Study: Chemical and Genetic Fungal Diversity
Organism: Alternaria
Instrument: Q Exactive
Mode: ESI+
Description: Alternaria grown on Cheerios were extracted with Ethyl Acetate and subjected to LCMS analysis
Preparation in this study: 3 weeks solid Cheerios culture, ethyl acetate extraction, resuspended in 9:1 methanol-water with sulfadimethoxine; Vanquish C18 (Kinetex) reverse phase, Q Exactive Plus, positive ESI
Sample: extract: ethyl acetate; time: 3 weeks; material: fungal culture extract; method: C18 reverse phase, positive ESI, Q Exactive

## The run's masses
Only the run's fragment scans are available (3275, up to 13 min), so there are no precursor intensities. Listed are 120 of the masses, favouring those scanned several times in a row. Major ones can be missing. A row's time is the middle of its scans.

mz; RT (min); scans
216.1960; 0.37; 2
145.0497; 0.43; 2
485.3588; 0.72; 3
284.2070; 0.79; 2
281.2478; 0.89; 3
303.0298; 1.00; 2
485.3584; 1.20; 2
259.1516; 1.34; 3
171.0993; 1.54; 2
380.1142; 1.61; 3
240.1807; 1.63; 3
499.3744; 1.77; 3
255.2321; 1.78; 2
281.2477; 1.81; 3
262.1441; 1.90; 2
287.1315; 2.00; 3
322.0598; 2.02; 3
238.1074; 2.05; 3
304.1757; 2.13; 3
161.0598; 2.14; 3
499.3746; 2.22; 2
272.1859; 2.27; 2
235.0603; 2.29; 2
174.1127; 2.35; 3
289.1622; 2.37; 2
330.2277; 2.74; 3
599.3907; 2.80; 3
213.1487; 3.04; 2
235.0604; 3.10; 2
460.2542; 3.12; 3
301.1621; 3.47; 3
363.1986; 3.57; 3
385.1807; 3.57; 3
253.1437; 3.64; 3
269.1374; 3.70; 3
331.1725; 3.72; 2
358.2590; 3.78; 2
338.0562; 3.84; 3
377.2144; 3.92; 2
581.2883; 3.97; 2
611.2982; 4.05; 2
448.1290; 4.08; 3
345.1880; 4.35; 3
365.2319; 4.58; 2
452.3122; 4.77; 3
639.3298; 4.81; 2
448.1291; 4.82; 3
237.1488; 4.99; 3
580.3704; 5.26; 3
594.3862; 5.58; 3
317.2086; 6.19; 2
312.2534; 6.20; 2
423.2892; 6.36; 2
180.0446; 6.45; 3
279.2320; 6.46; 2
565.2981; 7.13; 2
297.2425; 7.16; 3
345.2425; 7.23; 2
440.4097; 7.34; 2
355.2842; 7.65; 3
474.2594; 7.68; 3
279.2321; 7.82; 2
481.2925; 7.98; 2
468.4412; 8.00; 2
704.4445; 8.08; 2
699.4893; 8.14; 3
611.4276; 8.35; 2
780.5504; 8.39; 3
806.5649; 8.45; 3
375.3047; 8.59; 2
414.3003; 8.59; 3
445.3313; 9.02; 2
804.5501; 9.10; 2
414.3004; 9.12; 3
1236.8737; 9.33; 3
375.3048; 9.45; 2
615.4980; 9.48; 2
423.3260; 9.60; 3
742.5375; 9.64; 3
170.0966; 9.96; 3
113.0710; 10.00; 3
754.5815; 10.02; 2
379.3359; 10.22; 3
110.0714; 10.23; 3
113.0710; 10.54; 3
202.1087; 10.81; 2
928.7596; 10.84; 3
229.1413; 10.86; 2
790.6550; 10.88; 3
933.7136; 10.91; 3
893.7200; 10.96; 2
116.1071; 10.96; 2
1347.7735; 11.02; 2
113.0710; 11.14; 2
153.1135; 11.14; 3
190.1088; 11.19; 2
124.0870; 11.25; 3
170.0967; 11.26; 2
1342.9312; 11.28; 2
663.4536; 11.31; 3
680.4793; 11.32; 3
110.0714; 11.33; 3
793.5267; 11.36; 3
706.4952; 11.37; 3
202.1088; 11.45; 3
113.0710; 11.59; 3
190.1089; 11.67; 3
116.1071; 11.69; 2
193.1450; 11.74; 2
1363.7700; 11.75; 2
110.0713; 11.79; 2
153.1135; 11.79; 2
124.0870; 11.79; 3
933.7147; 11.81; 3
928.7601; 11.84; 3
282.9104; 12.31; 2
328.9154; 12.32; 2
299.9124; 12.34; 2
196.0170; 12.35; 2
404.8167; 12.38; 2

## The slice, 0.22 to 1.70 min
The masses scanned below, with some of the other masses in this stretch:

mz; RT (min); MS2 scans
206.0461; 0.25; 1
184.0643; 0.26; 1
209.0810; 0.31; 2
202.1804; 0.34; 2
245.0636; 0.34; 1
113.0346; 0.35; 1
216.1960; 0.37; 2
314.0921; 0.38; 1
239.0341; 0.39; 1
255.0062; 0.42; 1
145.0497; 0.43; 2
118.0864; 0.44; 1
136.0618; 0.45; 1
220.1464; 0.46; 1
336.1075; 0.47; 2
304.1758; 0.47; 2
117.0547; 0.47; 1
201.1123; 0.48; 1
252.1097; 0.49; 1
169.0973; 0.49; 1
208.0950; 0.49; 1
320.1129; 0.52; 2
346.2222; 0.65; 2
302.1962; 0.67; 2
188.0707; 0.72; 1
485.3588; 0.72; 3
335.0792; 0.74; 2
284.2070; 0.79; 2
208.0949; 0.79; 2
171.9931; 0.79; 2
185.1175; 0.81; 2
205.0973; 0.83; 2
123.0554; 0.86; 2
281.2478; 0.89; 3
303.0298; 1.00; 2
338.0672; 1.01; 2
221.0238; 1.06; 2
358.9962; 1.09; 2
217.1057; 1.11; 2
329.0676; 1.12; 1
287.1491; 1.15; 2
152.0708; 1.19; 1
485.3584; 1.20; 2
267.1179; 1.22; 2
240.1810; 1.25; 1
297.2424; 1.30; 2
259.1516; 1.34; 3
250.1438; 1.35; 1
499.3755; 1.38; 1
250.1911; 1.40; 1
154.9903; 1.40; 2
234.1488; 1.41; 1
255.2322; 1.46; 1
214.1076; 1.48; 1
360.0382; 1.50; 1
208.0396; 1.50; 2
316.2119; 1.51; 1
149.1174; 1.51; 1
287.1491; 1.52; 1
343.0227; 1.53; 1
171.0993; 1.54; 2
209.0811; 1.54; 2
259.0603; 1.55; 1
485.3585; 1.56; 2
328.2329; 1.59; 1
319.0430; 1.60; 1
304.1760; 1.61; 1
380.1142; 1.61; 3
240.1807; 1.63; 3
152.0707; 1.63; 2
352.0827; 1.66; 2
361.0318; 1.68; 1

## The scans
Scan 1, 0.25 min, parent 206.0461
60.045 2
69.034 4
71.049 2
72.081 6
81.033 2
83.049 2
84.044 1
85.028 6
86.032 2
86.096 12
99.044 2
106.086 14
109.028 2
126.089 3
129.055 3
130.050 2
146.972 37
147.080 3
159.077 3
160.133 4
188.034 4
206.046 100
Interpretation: Ion C5H13NNaO4S+, likely [M+Na]+ of C5H13NO4S; structure open. Confidence 0.87.
Peaks: 60.045 C2H6NO+ | 69.034 C4H5O+ | 71.049 C4H7O+ | 72.081 C4H10N+ | 81.033 C5H5O+ | 83.049 C5H7O+ | 84.044 C4H6NO+ | 85.028 C4H5O2+ | 86.096 C5H12N+ | 99.044 C5H7O2+ | 106.086 C4H12NO2+ (CHNaO2S lost) | 126.089 C5H13NNaO+ (SO3 lost) | 130.050 C5H8NO3+ | 146.972 C2H4NaO4S+ (C3H9N lost) | 188.034 C5H11NNaO3S+ (H2O lost) | 206.046 C5H13NNaO4S+ (precursor)
Possible structures for C5H13NO4S [M+Na]+ (probability): choline sulfate, C[N+](C)(C)CCOS(=O)(=O)[O-]: 14% | not listed: 86%

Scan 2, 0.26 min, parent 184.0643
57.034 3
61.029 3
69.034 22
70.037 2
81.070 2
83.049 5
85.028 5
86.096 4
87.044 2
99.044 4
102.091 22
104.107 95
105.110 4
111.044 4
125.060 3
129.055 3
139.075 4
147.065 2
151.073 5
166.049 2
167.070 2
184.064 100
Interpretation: Comes out with scan 1, and the two masses fit one molecule, C5H13NO4S, as [M+Na]+ there and [M+H]+ here. Tentatively choline sulfate, C[N+](C)(C)CCOS(=O)(=O)[O-] (C5H13NO4S, [M+H]+). Confidence 0.66. Class: Organic sulfuric acids and derivatives. This scan alone may not settle the call.
Peaks: 69.034 C4H5O+ | 83.049 C5H7O+ | 85.028 C4H5O2+ | 86.096 C5H12N+ (H2O4S lost) | 102.091 C5H12NO+ (H2O3S lost) | 104.107 C5H14NO+ (SO3 lost) | 184.064 C5H14NO4S+ (precursor)
Possible structures for C5H13NO4S [M+H]+ (probability): choline sulfate, C[N+](C)(C)CCOS(=O)(=O)[O-]: 66% | not listed: 34%

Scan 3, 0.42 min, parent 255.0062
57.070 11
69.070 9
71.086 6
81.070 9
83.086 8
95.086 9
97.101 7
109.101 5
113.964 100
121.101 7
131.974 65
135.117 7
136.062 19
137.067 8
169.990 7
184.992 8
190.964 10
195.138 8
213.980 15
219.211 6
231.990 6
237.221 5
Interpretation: Likely iron adduct ion: FeC8H11N2O4+. Confidence 0.81.

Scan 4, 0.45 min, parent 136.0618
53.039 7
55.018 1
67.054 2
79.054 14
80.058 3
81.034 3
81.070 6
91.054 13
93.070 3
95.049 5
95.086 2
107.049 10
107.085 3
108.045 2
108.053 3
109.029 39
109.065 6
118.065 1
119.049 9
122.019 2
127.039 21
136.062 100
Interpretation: Ion formula probably C5H6N5+.

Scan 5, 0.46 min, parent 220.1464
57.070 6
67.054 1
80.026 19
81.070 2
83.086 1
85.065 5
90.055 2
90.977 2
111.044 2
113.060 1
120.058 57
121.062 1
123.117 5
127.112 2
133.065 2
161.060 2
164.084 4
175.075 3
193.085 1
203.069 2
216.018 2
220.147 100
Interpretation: Ion C11H23ClNO+, likely [M+H]+ of C11H22ClNO; structure open. Confidence 0.77.
Peaks: 57.070 C4H9+ | 80.026 C2H7ClN+ | 85.065 C5H9O+ | 120.058 C5H11ClN+ | 123.117 C9H15+ | 127.112 C8H15O+ (C3H8ClN lost) | 164.084 C7H15ClNO+ (C4H8 lost) | 220.147 C11H23ClNO+ (precursor)
Possible structures for C11H22ClNO [M+H]+ (probability): CC1(C)CC(O)CC(C)(C)N1CCCl (in silico): 18% | not listed: 82%

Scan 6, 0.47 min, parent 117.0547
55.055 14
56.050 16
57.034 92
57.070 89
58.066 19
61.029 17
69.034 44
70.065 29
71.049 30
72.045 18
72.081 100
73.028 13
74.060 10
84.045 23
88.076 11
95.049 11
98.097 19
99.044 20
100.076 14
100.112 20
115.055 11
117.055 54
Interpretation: Mass differences fit H2O to 99.044, CH2O2 to 71.049, C2H4O2 to 57.034. Small ions: 99.044 C5H7O2+, 73.028 C3H5O2+, 72.045 C3H6NO+, 71.049 C4H7O+, 69.034 C4H5O+, 61.029 C2H5O2+, 57.070 C4H9+, 57.034 C3H5O+, 56.050 C3H6N+, 55.055 C4H7+. No formula scored well. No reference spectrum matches.

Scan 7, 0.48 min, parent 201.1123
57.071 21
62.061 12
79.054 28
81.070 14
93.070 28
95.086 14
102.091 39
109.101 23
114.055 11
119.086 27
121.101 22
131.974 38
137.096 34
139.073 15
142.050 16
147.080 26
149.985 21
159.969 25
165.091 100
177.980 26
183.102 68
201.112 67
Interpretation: Ion C10H17O4+, likely [M+H]+ of C10H16O4; structure open. Confidence 0.79.
Peaks: 79.054 C6H7+ | 81.070 C6H9+ | 93.070 C7H9+ | 95.086 C7H11+ | 109.101 C8H13+ (C2H4O4 lost) | 119.086 C9H11+ | 121.101 C9H13+ (CH4O4 lost) | 137.096 C9H13O+ (CH2O2 + H2O lost) | 147.080 C10H11O+ (3 H2O lost) | 165.091 C10H13O2+ (2 H2O lost) | 183.102 C10H15O3+ (H2O lost) | 201.112 C10H17O4+ (precursor)

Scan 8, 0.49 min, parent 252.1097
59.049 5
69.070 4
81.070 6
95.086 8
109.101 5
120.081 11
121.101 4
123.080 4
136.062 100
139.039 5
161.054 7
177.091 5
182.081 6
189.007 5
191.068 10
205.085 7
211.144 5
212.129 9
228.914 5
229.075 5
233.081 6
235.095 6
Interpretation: Ion formula probably C10H14N5O3+. Confidence 0.68.
Peaks: 59.049 C3H7O+ | 69.070 C5H9+ | 81.070 C6H9+ | 95.086 C7H11+ | 120.081 C8H10N+ | 136.062 C5H6N5+ | 139.039 C7H7O3+

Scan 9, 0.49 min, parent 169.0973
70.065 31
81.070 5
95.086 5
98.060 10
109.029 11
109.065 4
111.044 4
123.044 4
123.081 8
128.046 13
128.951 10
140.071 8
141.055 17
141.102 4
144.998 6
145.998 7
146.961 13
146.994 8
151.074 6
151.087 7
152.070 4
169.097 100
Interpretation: Ion C8H13N2O2+, likely [M+H]+ of C8H12N2O2; structure open. Confidence 0.81.
Peaks: 70.065 C4H8N+ (C4H5NO2 lost) | 81.070 C6H9+ (C2H4N2O2 lost) | 95.086 C7H11+ (CH2N2O2 lost) | 98.060 C5H8NO+ (C3H5NO lost) | 109.029 C6H5O2+ (C2H8N2 lost) | 109.065 C7H9O+ (CH4N2O lost) | 111.044 C6H7O2+ (C2H6N2 lost) | 123.044 C7H7O2+ (CH6N2 lost) | 140.071 C7H10NO2+ (CH3N lost) | 141.102 C7H13N2O+ (CO lost) | 151.087 C8H11N2O+ (H2O lost) | 152.070 C8H10NO2+ (NH3 lost) | 169.097 C8H13N2O2+ (precursor)
Possible structures for C8H12N2O2 [M+H]+ (probability): Cyclo(-Ala-Pro), CC1N=C(O)C2CCCN2C1=O: 20% | not listed: 80%

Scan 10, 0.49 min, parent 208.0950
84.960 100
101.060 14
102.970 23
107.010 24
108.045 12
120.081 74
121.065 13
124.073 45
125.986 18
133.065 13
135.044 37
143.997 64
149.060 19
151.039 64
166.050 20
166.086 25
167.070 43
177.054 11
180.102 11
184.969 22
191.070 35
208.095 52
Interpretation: Ion formula probably C9H15NNaO3+. Another ion of the same compound would help confirm this.

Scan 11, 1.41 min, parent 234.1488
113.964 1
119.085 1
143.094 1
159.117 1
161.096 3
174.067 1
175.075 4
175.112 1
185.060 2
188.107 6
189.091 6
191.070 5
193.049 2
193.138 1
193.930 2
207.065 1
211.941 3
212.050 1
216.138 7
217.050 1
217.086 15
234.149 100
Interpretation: Composition C14H20NO2+; not identified further.

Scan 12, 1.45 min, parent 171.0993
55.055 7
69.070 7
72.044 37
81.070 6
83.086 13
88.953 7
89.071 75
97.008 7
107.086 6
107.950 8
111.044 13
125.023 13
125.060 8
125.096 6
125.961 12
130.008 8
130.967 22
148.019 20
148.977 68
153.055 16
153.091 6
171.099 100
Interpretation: Small ions: 125.060 C7H9O2+, 111.044 C6H7O2+. No formula scored well. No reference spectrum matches.

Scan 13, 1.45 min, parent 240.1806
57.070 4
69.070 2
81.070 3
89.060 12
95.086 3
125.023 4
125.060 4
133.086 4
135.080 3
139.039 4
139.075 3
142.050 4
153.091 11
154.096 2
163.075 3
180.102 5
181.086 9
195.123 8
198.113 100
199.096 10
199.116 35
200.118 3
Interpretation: Ion formula probably C10H26NO5+. This scan alone may not settle the call. Some main peaks are unassigned, so the spectrum may be mixed.

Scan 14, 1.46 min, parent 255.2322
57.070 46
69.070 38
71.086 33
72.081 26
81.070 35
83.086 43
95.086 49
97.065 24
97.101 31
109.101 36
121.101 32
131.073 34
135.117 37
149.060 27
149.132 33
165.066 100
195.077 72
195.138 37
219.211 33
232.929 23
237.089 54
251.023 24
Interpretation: Composition C16H31O2+; not identified further. Confidence 1.00.
Peaks: 57.070 C4H9+ | 69.070 C5H9+ | 71.086 C5H11+ | 81.070 C6H9+ | 83.086 C6H11+ | 95.086 C7H11+ | 97.065 C6H9O+ | 97.101 C7H13+ | 109.101 C8H13+ | 121.101 C9H13+ | 135.117 C10H15+ | 219.211 C16H27+ (2 H2O lost)

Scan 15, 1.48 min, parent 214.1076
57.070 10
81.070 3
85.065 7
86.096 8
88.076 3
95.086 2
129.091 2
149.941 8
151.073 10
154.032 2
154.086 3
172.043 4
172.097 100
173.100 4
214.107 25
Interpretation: Ion C10H16NO4+, likely [M+H]+ of C10H15NO4; structure open. Confidence 0.78.
Peaks: 57.070 C4H9+ | 85.065 C5H9O+ | 86.096 C5H12N+ | 172.097 C8H14NO3+ (C2H2O lost) | 214.107 C10H16NO4+ (precursor)

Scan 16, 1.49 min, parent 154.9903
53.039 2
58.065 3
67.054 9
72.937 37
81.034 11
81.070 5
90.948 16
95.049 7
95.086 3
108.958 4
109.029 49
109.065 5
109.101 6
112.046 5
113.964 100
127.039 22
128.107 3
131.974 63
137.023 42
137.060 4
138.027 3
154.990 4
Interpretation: Likely iron adduct ion: FeC4H7N2O+. Confidence 0.93.

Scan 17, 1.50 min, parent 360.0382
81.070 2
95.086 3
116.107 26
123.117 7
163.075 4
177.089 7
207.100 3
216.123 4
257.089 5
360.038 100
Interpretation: Small ions: 123.117 C9H15+, 116.107 C6H14NO+, 95.086 C7H11+, 81.070 C6H9+. Formula candidates: C12H17ClNNaO6P+, score 0.09. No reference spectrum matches.

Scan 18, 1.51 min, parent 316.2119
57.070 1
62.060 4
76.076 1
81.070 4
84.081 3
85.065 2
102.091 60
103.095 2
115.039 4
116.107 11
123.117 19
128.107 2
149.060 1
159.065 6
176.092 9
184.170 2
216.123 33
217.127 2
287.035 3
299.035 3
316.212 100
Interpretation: [M+H]+ of C16H29NO5; a weak lead is COC(=O)CCC(=O)OCCN1C(C)(C)CC(O)CC1(C)C or something close to it. Confidence 0.52.
Peaks: 62.060 C2H8NO+ | 81.070 C6H9+ | 84.081 C5H10N+ | 102.091 C5H12NO+ | 115.039 C5H7O3+ | 116.107 C6H14NO+ | 123.117 C9H15+ | 159.065 C7H11O4+ | 176.092 C7H14NO4+ | 216.123 C10H18NO4+ | 316.212 C16H30NO5+ (precursor)
Possible structures for C16H29NO5 [M+H]+ (probability): COC(=O)CCC(=O)OCCN1C(C)(C)CC(O)CC1(C)C: 16% | C=C(CC(=O)OC)OOCCN1C(C)(C)CC(O)CC1(C)C: 6% | COC(=O)CCC(=O)OCCN1C(C)(C)CCC(O)C1(C)C: 5% | COC(=O)CCC(=O)OC1CC(C)(C)N(CCO)C(C)(C)C1 (in silico): 3% | not listed: 70%

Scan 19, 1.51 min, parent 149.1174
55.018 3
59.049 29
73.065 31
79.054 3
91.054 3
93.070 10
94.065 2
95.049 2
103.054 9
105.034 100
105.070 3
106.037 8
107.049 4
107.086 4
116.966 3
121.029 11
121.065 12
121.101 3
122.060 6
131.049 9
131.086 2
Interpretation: Ion C7H17O3+, likely [M+H]+ of C7H16O3; structure open.

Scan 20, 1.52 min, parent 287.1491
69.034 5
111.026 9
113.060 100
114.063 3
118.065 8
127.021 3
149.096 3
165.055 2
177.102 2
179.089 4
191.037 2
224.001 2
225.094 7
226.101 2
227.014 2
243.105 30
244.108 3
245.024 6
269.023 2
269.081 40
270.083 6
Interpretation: Tentatively C=C(C)C(=O)OCCOCCOCCOC(=O)C(=C)C (C14H22O6, [M+H]+). This scan alone may not settle the call. Confidence 0.59.
Peaks: 69.034 C4H5O+ | 113.060 C6H9O2+
Possible structures for C14H22O6 [M+H]+ (probability): C=C(C)C(=O)OCCOCCOCCOC(=O)C(=C)C: 59% | not listed: 41%

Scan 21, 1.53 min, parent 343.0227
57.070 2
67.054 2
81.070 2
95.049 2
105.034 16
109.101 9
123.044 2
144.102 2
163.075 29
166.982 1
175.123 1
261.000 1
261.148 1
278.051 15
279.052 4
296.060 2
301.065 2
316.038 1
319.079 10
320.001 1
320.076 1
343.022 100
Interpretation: Small ions: 123.044 C7H7O2+, 109.101 C8H13+, 95.049 C6H7O+, 81.070 C6H9+, 67.054 C5H7+, 57.070 C4H9+. No formula scored well. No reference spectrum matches.

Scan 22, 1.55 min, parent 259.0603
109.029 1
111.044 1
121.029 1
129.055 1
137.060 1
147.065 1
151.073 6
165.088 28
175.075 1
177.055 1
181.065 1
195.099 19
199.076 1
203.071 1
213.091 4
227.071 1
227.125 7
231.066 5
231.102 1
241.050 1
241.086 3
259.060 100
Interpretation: Composition C14H11O5+; not identified further. This scan alone may not settle the call.

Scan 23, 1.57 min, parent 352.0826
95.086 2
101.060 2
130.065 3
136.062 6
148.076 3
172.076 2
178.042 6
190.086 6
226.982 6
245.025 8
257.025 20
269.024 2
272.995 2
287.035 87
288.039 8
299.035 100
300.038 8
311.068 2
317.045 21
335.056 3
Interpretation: Tentatively CC(=O)Nc1ccc(C(O)C(CO)NC(=O)C(Cl)Cl)cc1 (C13H16Cl2N2O4, [M+NH4]+). Confidence 0.66. Class: Benzene and substituted derivatives.
Peaks: 178.042 C10H9ClN+ | 190.086 C11H12NO2+ | 245.025 C10H11Cl2N2O+ | 257.025 C11H11Cl2N2O+ | 287.035 C12H13Cl2N2O2+ | 299.035 C13H13Cl2N2O2+ (2 H2O + NH3 lost) | 317.045 C13H15Cl2N2O3+ (H2O + NH3 lost)
Possible structures for C13H16Cl2N2O4 [M+NH4]+ (probability): CC(=O)Nc1ccc(C(O)C(CO)NC(=O)C(Cl)Cl)cc1: 66% | CC(=O)Nc1cccc(C(O)C(CO)NC(=O)C(Cl)Cl)c1 (in silico): 3% | not listed: 31%

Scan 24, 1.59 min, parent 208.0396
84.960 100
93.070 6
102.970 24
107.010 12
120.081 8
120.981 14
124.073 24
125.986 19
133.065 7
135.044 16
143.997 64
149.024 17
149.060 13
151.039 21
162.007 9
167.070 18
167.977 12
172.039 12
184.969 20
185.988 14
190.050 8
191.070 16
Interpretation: Reads as inorganic or metal-containing ion. This scan alone may not settle the call. Confidence 0.78.

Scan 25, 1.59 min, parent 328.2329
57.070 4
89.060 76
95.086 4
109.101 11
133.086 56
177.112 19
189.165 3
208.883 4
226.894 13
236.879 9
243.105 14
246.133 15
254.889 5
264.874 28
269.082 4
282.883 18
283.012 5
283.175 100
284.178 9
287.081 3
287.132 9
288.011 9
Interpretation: Ion formula probably C14H34NO7+. Confidence 0.71.
Peaks: 57.070 C4H9+ | 89.060 C4H9O2+ | 95.086 C7H11+ | 109.101 C8H13+ | 133.086 C6H13O3+ | 177.112 C8H17O4+ | 283.175 C12H27O7+ (C2H7N lost)
Possible structures for C14H30O7 [M+NH4]+ (probability): CCOCCOCCOCCOCCOCCOCCO: 28% | CCC(O)COCCOCCOCCOCCOCCO: 7% | not listed: 65%

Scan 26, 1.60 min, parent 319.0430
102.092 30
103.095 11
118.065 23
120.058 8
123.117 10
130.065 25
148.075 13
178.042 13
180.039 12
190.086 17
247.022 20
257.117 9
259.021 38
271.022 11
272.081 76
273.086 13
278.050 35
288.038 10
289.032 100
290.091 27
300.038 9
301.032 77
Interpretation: Ion formula probably C13H12NaO8+. This scan alone may not settle the call.

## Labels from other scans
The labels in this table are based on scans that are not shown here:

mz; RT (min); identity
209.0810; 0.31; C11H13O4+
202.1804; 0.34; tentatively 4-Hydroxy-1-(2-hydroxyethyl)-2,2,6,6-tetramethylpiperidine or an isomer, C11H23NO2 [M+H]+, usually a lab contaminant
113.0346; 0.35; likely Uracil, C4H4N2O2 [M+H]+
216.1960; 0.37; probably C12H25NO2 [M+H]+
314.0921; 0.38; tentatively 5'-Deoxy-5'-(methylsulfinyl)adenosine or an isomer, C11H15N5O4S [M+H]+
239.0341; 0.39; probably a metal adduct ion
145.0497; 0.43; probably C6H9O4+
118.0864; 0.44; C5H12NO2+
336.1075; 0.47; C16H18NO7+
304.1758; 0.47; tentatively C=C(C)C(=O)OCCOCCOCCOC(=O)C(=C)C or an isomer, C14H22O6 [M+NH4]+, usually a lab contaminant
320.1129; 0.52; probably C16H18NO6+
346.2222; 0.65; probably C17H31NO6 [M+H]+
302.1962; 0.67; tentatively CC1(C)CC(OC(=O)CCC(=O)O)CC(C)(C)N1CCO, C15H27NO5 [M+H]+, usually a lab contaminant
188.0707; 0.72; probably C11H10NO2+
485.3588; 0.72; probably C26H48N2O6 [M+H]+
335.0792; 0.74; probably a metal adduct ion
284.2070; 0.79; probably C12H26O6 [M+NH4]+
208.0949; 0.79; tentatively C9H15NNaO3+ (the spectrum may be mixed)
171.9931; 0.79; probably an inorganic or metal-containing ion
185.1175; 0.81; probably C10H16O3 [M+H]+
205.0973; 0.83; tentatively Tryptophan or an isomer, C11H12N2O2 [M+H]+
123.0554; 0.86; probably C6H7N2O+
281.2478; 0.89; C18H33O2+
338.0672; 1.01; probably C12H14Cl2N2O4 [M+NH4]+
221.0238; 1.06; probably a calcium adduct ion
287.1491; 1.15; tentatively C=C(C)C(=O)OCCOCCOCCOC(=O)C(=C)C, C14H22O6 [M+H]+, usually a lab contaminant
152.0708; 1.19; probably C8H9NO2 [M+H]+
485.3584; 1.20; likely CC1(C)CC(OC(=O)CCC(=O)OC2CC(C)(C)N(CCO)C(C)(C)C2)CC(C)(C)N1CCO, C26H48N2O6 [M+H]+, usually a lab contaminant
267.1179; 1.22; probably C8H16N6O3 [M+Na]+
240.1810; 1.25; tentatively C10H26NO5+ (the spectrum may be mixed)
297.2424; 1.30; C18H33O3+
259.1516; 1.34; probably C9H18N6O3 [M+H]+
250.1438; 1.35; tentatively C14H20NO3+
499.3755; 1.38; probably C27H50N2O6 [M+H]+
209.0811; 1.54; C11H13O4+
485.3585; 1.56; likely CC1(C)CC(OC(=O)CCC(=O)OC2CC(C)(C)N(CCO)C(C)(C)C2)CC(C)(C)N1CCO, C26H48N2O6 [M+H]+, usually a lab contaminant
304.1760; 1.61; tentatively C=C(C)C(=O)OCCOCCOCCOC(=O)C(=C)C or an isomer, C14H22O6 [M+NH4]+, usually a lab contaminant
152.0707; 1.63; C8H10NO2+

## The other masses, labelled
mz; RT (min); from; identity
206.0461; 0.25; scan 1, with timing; probably [M+Na]+ of the molecule that gives 184.0643 (tentatively choline sulfate)
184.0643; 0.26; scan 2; tentatively choline sulfate, C5H13NO4S [M+H]+
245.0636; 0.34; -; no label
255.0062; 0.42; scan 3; probably an iron adduct ion
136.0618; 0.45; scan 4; tentatively C5H6N5+
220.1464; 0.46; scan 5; probably C11H22ClNO [M+H]+
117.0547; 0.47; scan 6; no label
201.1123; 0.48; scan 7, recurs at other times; probably C10H16O4 [M+H]+ (perhaps background, or a peak's tail)
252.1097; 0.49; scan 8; tentatively C10H14N5O3+
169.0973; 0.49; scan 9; probably C8H12N2O2 [M+H]+
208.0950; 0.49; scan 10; tentatively C9H15NNaO3+
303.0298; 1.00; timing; probably [M+H-H2O]+ of the molecule that gives 338.0672 (C12H14Cl2N2O4)
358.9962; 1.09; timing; probably [M+K]+ of the molecule that gives 338.0672 (C12H14Cl2N2O4)
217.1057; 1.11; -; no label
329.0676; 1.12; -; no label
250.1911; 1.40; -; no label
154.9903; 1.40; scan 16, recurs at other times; probably an iron adduct ion (perhaps background, or a peak's tail)
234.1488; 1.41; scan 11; probably C14H20NO2+
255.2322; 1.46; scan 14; C16H31O2+
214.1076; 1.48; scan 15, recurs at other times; probably C10H15NO4 [M+H]+ (perhaps background, or a peak's tail)
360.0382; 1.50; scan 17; no label
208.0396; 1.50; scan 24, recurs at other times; probably an inorganic or metal-containing ion (perhaps background, or a peak's tail)
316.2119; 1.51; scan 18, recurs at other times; tentatively COC(=O)CCC(=O)OCCN1C(C)(C)CC(O)CC1(C)C or an isomer, C16H29NO5 [M+H]+, usually a lab contaminant (perhaps background, or a peak's tail)
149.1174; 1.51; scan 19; probably C7H16O3 [M+H]+
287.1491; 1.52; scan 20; tentatively C=C(C)C(=O)OCCOCCOCCOC(=O)C(=C)C, C14H22O6 [M+H]+, usually a lab contaminant
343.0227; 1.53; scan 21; no label
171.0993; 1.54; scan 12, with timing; probably [M+Na]+ of the molecule that gives 149.1174 (C7H16O3)
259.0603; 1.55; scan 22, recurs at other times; probably C14H11O5+ (perhaps background, or a peak's tail)
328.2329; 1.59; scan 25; tentatively C14H34NO7+
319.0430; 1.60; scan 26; tentatively C13H12NaO8+
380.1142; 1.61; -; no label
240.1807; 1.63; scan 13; tentatively C10H26NO5+ (the spectrum may be mixed)
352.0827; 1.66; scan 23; tentatively CC(=O)Nc1ccc(C(O)C(CO)NC(=O)C(Cl)Cl)cc1, C13H16Cl2N2O4 [M+NH4]+
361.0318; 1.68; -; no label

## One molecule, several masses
- At 0.26 min, 2 masses probably come from one molecule, tentatively choline sulfate (C5H13NO4S): 184.0643 [M+H]+ and 206.0461 [M+Na]+.
- At 1.01 min, 3 masses probably come from one molecule, C12H14Cl2N2O4: 338.0672 [M+NH4]+, 358.9962 [M+K]+ and 303.0298 [M+H-H2O]+.
- At 1.51 min, 2 masses probably come from one molecule, C7H16O3: 149.1174 [M+H]+ and 171.0993 [M+Na]+.